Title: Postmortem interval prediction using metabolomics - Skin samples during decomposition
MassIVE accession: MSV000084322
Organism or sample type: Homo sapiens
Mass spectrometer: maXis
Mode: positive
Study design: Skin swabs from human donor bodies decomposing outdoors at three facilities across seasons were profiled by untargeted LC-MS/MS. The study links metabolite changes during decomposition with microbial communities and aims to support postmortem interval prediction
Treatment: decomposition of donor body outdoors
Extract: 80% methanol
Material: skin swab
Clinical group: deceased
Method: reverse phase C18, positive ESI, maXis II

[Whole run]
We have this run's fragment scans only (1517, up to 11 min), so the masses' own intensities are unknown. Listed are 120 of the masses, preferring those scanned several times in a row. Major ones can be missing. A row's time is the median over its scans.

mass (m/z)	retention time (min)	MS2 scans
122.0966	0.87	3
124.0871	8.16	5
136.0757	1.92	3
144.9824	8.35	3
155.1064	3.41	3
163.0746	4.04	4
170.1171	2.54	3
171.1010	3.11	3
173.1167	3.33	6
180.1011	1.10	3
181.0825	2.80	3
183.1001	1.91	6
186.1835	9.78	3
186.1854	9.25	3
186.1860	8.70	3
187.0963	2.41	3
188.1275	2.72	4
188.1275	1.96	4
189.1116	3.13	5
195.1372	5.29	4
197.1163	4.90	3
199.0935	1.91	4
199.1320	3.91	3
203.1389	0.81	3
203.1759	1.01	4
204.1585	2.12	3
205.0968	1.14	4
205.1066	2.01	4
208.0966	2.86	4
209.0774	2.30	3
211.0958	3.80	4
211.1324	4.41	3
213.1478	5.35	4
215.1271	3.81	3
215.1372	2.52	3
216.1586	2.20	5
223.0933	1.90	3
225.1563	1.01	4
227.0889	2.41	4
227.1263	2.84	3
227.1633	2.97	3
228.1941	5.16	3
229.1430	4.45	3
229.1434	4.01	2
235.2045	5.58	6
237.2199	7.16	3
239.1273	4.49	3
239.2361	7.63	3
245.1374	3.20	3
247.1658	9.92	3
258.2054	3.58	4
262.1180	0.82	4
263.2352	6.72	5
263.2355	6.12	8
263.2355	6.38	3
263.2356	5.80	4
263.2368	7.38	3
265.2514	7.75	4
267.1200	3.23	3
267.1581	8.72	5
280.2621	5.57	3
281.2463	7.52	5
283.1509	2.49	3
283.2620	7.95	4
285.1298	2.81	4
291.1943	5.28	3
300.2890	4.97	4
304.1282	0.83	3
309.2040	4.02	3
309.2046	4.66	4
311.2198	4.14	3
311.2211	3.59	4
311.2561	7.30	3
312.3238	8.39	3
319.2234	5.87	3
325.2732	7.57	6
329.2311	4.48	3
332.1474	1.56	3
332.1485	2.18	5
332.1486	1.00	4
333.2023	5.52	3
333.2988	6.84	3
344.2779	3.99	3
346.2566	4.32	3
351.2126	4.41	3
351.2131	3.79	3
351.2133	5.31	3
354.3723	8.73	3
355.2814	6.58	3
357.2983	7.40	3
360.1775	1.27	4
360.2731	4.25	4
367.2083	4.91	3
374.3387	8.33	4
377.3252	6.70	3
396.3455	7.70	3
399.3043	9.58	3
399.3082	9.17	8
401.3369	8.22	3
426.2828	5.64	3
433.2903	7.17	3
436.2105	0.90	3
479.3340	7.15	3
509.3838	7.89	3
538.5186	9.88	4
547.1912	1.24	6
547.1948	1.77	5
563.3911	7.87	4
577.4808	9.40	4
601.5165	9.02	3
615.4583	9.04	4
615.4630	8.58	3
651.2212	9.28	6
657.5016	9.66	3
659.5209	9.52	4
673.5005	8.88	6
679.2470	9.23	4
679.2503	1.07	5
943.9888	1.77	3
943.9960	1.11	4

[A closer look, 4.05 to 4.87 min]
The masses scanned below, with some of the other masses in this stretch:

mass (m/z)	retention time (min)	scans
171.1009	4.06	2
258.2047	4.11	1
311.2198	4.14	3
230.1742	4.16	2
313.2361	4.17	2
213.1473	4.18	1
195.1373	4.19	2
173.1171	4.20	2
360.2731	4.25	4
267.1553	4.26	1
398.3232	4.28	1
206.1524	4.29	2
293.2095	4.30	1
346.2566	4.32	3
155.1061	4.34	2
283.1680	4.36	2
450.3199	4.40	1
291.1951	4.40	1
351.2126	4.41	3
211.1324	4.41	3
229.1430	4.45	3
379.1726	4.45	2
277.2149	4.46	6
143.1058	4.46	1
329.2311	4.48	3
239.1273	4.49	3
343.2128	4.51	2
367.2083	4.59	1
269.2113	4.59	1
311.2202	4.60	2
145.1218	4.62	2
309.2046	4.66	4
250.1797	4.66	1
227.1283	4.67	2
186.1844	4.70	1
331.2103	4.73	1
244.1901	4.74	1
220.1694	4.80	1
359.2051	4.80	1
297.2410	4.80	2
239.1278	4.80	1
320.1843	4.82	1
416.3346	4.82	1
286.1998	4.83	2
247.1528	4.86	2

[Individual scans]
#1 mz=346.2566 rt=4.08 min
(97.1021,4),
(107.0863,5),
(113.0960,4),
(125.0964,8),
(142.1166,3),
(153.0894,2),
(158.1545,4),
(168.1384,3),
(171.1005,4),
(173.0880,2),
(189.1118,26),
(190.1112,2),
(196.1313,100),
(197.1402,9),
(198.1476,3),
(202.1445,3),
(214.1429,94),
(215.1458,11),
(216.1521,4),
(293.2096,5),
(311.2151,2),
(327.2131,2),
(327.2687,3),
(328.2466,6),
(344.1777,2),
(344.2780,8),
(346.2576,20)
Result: Ion C18H36NO5+, likely [M+H]+ of C18H35NO5; structure open. (p = 0.84).
Fragment ions:
  346.2576 C18H36NO5+ precursor
  328.2466 C18H34NO4+ (H2O lost)
  293.2096 C18H29O3+ (2 H2O + NH3 lost)
  214.1429 C11H20NO3+ (C7H16O2 lost)
  189.1118 C9H17O4+ (C9H19NO lost)
  171.1005 C9H15O3+ (C9H21NO2 lost)
  158.1545 C9H20NO+ (C9H16O4 lost)
  125.0964 C8H13O+
  107.0863 C8H11+
  97.1021 C7H13+

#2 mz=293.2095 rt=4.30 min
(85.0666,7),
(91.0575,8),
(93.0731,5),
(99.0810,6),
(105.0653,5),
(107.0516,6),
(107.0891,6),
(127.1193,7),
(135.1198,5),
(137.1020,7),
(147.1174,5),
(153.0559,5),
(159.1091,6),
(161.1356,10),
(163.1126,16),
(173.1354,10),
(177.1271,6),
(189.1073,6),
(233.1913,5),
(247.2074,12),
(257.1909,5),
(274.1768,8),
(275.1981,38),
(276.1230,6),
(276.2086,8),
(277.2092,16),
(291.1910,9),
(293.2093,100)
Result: Tentative composition C18H29O3+.

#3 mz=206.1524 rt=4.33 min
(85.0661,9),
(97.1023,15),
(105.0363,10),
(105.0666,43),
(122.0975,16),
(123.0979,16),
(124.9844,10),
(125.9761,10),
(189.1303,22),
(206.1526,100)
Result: Ion C13H20NO+, likely [M+H]+ of C13H19NO; structure open.

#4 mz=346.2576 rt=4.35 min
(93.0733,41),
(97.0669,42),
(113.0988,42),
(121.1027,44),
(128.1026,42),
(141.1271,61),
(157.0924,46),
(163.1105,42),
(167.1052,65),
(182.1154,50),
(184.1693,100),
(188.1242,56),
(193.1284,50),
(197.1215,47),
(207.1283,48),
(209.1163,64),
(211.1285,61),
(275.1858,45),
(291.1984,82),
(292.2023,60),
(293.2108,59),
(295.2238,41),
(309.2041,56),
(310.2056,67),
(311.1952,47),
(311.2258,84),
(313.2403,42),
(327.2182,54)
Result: Tentative composition C18H36NO5+. A better scan would help confirm this. Much of the strong signal is not assigned to this ion.

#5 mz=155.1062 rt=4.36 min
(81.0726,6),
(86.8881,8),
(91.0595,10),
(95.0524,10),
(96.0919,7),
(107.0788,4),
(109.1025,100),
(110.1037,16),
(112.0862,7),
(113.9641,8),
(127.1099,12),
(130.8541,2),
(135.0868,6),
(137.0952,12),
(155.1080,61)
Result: Ion C9H15O2+, likely [M+H]+ of C9H14O2; structure open. A better scan would help confirm this. (p = 0.85).
Fragment ions:
  155.1080 C9H15O2+ precursor
  137.0952 C9H13O+ (H2O lost)
  109.1025 C8H13+ (CH2O2 lost)

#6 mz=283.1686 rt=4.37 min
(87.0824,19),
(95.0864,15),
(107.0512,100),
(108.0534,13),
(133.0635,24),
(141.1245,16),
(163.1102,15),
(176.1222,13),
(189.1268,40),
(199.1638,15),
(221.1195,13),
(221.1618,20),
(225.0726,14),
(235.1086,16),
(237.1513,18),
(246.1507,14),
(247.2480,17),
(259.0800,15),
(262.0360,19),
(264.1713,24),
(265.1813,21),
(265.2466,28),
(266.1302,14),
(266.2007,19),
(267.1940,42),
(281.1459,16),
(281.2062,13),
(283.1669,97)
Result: Tentative composition C19H23O2+. A better scan would help confirm this. Much of the strong signal is not assigned to this ion.

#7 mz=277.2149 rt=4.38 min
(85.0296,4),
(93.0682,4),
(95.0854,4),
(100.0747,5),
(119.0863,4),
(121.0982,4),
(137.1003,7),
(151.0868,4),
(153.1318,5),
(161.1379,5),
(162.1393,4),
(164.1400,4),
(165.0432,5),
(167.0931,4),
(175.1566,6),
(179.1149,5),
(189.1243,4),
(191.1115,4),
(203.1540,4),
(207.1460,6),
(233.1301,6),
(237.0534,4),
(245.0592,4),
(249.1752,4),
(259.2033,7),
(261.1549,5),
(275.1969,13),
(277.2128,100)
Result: Precursor loses H2O to 259.2033. By mass alone: 119.0863 C9H11+, 85.0296 C4H5O2+.

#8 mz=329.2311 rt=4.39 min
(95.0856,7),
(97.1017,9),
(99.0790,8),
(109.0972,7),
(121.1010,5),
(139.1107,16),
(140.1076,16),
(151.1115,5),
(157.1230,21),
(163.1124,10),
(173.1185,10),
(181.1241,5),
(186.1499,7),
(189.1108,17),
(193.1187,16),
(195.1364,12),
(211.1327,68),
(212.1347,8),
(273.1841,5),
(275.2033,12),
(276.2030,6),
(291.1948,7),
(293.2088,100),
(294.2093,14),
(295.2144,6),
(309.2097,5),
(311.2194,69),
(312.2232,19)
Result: Ion C18H33O5+, likely [M+H]+ of C18H32O5; structure open. (p = 0.83).
Fragment ions:
  311.2194 C18H31O4+ (H2O lost)
  293.2088 C18H29O3+ (2 H2O lost)
  275.2033 C18H27O2+ (3 H2O lost)
  211.1327 C12H19O3+ (C6H14O2 lost)
  195.1364 C12H19O2+ (C6H14O3 lost)
  189.1108 C9H17O4+ (C9H16O lost)
  181.1241 C11H17O2+ (C7H16O3 lost)
  173.1185 C9H17O3+ (C9H16O2 lost)
  163.1124 C11H15O+
  157.1230 C9H17O2+ (C9H16O3 lost)
  151.1115 C10H15O+ (C8H18O4 lost)
  139.1107 C9H15O+ (C9H18O4 lost)
  121.1010 C9H13+
  99.0790 C6H11O+
  97.1017 C7H13+
  95.0856 C7H11+

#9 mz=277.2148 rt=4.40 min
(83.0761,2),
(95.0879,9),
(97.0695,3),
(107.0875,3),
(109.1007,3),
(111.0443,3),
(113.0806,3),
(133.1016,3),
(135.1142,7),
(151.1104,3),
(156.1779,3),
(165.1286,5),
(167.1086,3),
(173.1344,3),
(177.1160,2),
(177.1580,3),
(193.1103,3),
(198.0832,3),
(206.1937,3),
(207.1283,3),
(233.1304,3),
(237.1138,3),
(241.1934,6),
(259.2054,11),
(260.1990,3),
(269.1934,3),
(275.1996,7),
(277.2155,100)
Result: Ion formula C18H29O2+; adduct and structure open.

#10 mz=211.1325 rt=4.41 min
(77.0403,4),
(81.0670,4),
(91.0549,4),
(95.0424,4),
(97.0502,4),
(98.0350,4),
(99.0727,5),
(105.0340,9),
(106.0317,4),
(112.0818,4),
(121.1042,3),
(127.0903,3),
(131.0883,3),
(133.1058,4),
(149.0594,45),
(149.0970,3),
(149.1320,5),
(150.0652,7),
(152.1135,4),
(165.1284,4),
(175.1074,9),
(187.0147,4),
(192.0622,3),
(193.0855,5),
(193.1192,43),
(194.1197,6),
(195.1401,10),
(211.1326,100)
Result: Ion formula C12H19O3+; adduct and structure open. A better scan would help confirm this.

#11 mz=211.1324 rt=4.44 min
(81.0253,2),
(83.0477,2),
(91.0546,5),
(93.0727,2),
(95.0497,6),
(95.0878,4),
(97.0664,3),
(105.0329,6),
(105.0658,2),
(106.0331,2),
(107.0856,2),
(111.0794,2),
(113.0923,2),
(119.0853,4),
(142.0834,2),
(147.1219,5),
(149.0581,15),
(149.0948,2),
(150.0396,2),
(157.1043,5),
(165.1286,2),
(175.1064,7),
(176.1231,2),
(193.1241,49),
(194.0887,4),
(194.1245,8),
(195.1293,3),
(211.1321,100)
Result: Ion C12H19O3+, likely [M+H]+ of C12H18O3; structure open. (p = 0.71).
Fragment ions:
  211.1321 C12H19O3+ precursor
  193.1241 C12H17O2+ (H2O lost)
  165.1286 C11H17O+ (CH2O2 lost)
  149.0948 C10H13O+ (C2H6O2 lost)
  149.0581 C9H9O2+
  119.0853 C9H11+ (C3H8O3 lost)
  111.0794 C7H11O+ (C5H8O2 lost)
  105.0329 C7H5O+
  97.0664 C6H9O+ (C6H10O2 lost)
  95.0497 C6H7O+ (C6H12O2 lost)
  91.0546 C7H7+ (C5H12O3 lost)
  83.0477 C5H7O+ (C7H12O2 lost)
Structure candidates for C12H18O3 [M+H]+, most likely first:
  4,7-dioxadispiro[4.0.56.35]tetradecan-12-one, O=C1CCC2(CCCO2)C12CCCCO2: 0.10
  4,7-dioxadispiro[4.0.56.35]tetradecan-14-one, O=C1CCC2(CCCCO2)C12CCCO2: 0.07
  none of these: 0.83

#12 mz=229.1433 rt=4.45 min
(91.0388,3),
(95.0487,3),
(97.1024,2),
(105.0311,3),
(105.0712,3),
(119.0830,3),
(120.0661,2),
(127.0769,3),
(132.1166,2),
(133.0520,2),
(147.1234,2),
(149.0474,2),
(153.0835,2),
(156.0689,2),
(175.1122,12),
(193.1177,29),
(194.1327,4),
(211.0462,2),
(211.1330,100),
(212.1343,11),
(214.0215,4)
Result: Ion formula C12H21O4+; adduct and structure open. (p = 0.98).
Fragment ions:
  211.1330 C12H19O3+ (H2O lost)
  175.1122 C12H15O+ (3 H2O lost)

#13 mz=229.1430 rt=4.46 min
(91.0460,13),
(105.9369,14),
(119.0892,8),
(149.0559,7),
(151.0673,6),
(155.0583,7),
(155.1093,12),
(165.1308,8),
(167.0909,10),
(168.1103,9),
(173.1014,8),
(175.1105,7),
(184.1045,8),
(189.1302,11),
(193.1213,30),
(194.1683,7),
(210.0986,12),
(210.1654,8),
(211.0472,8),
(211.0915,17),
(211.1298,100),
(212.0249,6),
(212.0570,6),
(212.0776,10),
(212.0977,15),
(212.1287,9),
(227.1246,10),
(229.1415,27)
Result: Ion formula C12H21O4+; adduct and structure open. A better scan would help confirm this.

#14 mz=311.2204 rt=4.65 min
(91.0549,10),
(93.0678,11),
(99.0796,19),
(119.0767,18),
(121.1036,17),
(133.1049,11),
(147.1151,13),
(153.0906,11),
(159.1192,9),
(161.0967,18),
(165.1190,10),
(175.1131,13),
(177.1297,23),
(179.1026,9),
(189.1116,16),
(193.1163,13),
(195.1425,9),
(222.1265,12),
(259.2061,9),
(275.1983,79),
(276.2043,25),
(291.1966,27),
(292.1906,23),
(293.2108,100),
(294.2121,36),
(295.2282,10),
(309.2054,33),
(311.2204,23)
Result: Ion formula C18H31O4+; adduct and structure open. (p = 0.95).
Fragment ions:
  311.2204 C18H31O4+ precursor
  293.2108 C18H29O3+ (H2O lost)
  275.1983 C18H27O2+ (2 H2O lost)
  189.1116 C9H17O4+ (C9H14 lost)
  161.0967 C11H13O+
  153.0906 C9H13O2+ (C9H18O2 lost)
  99.0796 C6H11O+
  91.0549 C7H7+

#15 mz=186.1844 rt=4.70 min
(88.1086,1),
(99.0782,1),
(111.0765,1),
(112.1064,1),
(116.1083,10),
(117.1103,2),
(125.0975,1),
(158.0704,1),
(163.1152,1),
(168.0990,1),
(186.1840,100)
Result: Ion C11H24NO+, likely [M+H]+ of C11H23NO; structure open. (p = 0.95).
Fragment ions:
  186.1840 C11H24NO+ precursor
  116.1083 C6H14NO+ (C5H10 lost)
Structure candidates for C11H23NO [M+H]+, most likely first:
  N-pentylhexanamide, CCCCCNC(=O)CCCCC: 0.16
  4-methyl-N-pentylpentanamide, CCCCCNC(=O)CCC(C)C: 0.04
  none of these: 0.80

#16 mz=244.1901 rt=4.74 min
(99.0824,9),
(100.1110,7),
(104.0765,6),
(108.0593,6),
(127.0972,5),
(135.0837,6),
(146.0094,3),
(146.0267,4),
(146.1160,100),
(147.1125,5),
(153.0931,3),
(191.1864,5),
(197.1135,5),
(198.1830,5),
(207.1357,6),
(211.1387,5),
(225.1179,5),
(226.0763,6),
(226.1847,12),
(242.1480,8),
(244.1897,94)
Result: Ion formula C13H26NO3+; adduct and structure open. (p = 0.91).
Fragment ions:
  244.1897 C13H26NO3+ precursor
  146.1160 C7H16NO2+ (C6H10O lost)
  100.1110 C6H14N+ (C7H12O3 lost)

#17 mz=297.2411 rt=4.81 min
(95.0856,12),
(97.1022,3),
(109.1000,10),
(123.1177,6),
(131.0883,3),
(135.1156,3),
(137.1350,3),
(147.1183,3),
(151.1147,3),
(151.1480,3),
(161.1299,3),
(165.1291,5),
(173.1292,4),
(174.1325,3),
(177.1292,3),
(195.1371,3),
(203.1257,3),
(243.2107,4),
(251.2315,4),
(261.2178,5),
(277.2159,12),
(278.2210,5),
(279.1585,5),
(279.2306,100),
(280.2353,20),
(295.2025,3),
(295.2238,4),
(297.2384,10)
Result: Ion formula C18H33O3+; adduct and structure open. (p = 1.00).
Fragment ions:
  279.2306 C18H31O2+ (H2O lost)
  165.1291 C11H17O+ (C7H16O2 lost)
  123.1177 C9H15+ (C9H18O3 lost)
  109.1000 C8H13+ (C10H20O3 lost)
  95.0856 C7H11+

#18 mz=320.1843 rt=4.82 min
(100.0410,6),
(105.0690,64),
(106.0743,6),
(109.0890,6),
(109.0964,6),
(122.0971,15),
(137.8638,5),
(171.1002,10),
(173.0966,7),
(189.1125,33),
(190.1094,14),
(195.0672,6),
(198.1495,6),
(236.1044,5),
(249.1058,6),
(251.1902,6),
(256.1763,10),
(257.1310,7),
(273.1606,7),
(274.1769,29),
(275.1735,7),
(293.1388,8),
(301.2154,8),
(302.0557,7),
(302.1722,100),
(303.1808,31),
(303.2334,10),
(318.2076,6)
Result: Ion C18H26NO4+, likely [M+H]+ of C18H25NO4; structure open. (p = 0.80).
Fragment ions:
  302.1722 C18H24NO3+ (H2O lost)
  198.1495 C11H20NO2+ (C7H6O2 lost)
  195.0672 C10H11O4+ (C8H15N lost)
  190.1094 C8H16NO4+ (C10H10 lost)
  189.1125 C9H17O4+ (C9H9N lost)
  173.0966 C12H13O+ (C6H13NO3 lost)
  171.1002 C9H15O3+ (C9H11NO lost)
  122.0971 C8H12N+ (C10H14O4 lost)
  105.0690 C8H9+
  100.0410 C4H6NO2+

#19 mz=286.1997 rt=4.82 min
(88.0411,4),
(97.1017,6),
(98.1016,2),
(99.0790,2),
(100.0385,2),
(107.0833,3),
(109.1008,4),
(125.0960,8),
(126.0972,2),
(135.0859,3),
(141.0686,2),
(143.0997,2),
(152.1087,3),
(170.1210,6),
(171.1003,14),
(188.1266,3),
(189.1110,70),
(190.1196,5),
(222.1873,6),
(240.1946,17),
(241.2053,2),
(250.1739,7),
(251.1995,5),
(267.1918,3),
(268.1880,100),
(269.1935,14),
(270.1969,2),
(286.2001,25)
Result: Ion formula C15H28NO4+; adduct and structure open. (p = 1.00).
Fragment ions:
  286.2001 C15H28NO4+ precursor
  268.1880 C15H26NO3+ (H2O lost)
  240.1946 C14H26NO2+ (CH2O2 lost)
  222.1873 C14H24NO+ (CH2O2 + H2O lost)
  189.1110 C9H17O4+ (C6H11N lost)
  171.1003 C9H15O3+ (C6H13NO lost)
  125.0960 C8H13O+ (C7H15NO3 lost)
  97.1017 C7H13+ (C8H15NO4 lost)

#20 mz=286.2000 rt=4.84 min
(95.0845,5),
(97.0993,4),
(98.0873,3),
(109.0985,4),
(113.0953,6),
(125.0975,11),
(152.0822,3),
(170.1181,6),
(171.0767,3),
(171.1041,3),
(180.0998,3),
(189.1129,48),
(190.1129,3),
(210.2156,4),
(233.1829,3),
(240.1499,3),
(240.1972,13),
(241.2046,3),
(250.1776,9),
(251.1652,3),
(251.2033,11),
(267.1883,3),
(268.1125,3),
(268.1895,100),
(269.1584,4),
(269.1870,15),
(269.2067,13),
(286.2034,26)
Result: Ion formula C15H28NO4+; adduct and structure open. (p = 1.00).
Fragment ions:
  286.2034 C15H28NO4+ precursor
  268.1895 C15H26NO3+ (H2O lost)
  250.1776 C15H24NO2+ (2 H2O lost)
  240.1972 C14H26NO2+ (CH2O2 lost)
  189.1129 C9H17O4+ (C6H11N lost)
  170.1181 C9H16NO2+ (C6H12O2 lost)
  125.0975 C8H13O+ (C7H15NO3 lost)
  113.0953 C7H13O+ (C8H15NO3 lost)
  95.0845 C7H11+ (C8H17NO4 lost)

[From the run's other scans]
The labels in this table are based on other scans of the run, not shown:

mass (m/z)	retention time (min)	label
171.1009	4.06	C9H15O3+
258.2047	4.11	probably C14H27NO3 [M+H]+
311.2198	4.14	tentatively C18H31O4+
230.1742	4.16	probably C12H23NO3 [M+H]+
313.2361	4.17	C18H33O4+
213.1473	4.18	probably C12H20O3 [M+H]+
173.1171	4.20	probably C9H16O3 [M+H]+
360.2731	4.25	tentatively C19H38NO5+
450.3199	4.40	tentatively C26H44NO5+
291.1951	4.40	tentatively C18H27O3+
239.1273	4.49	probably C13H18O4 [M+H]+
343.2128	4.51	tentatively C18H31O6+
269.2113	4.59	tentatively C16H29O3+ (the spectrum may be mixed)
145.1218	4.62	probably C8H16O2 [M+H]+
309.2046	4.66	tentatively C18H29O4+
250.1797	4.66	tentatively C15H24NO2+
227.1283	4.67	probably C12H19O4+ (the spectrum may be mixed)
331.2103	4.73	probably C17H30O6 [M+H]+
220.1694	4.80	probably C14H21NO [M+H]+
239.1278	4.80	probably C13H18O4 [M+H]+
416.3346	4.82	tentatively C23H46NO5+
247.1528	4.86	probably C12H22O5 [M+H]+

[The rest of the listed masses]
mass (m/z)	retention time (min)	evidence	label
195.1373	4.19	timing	probably [M+H-H2O]+ of the molecule that gives 213.1473 (C12H20O3)
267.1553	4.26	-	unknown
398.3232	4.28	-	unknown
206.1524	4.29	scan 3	probably C13H19NO [M+H]+
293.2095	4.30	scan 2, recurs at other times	tentatively C18H29O3+ (perhaps background, or a peak's tail)
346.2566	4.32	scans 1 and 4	probably C18H35NO5 [M+H]+
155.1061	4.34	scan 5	probably C9H14O2 [M+H]+
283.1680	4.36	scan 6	tentatively C19H23O2+ (the spectrum may be mixed)
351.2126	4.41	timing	probably [M+Na]+ of the molecule that gives 329.2311 (C18H32O5)
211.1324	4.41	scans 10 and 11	probably C12H18O3 [M+H]+
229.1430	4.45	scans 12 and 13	C12H21O4+
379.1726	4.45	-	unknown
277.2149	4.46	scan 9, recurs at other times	probably C18H29O2+ (perhaps background, or a peak's tail)
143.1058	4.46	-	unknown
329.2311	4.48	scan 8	probably C18H32O5 [M+H]+
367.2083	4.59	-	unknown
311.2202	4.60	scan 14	C18H31O4+
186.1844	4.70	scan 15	probably C11H23NO [M+H]+
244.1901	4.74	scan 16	C13H26NO3+
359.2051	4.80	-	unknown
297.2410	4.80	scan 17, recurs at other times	C18H33O3+ (perhaps background, or a peak's tail)
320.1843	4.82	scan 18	probably C18H25NO4 [M+H]+
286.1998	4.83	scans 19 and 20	C15H28NO4+

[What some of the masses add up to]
- At 4.18 min, 2 masses probably come from one molecule, C12H20O3: 213.1473 [M+H]+ and 195.1373 [M+H-H2O]+.
- At 4.48 min, 2 masses probably come from one molecule, C18H32O5: 329.2311 [M+H]+ and 351.2126 [M+Na]+.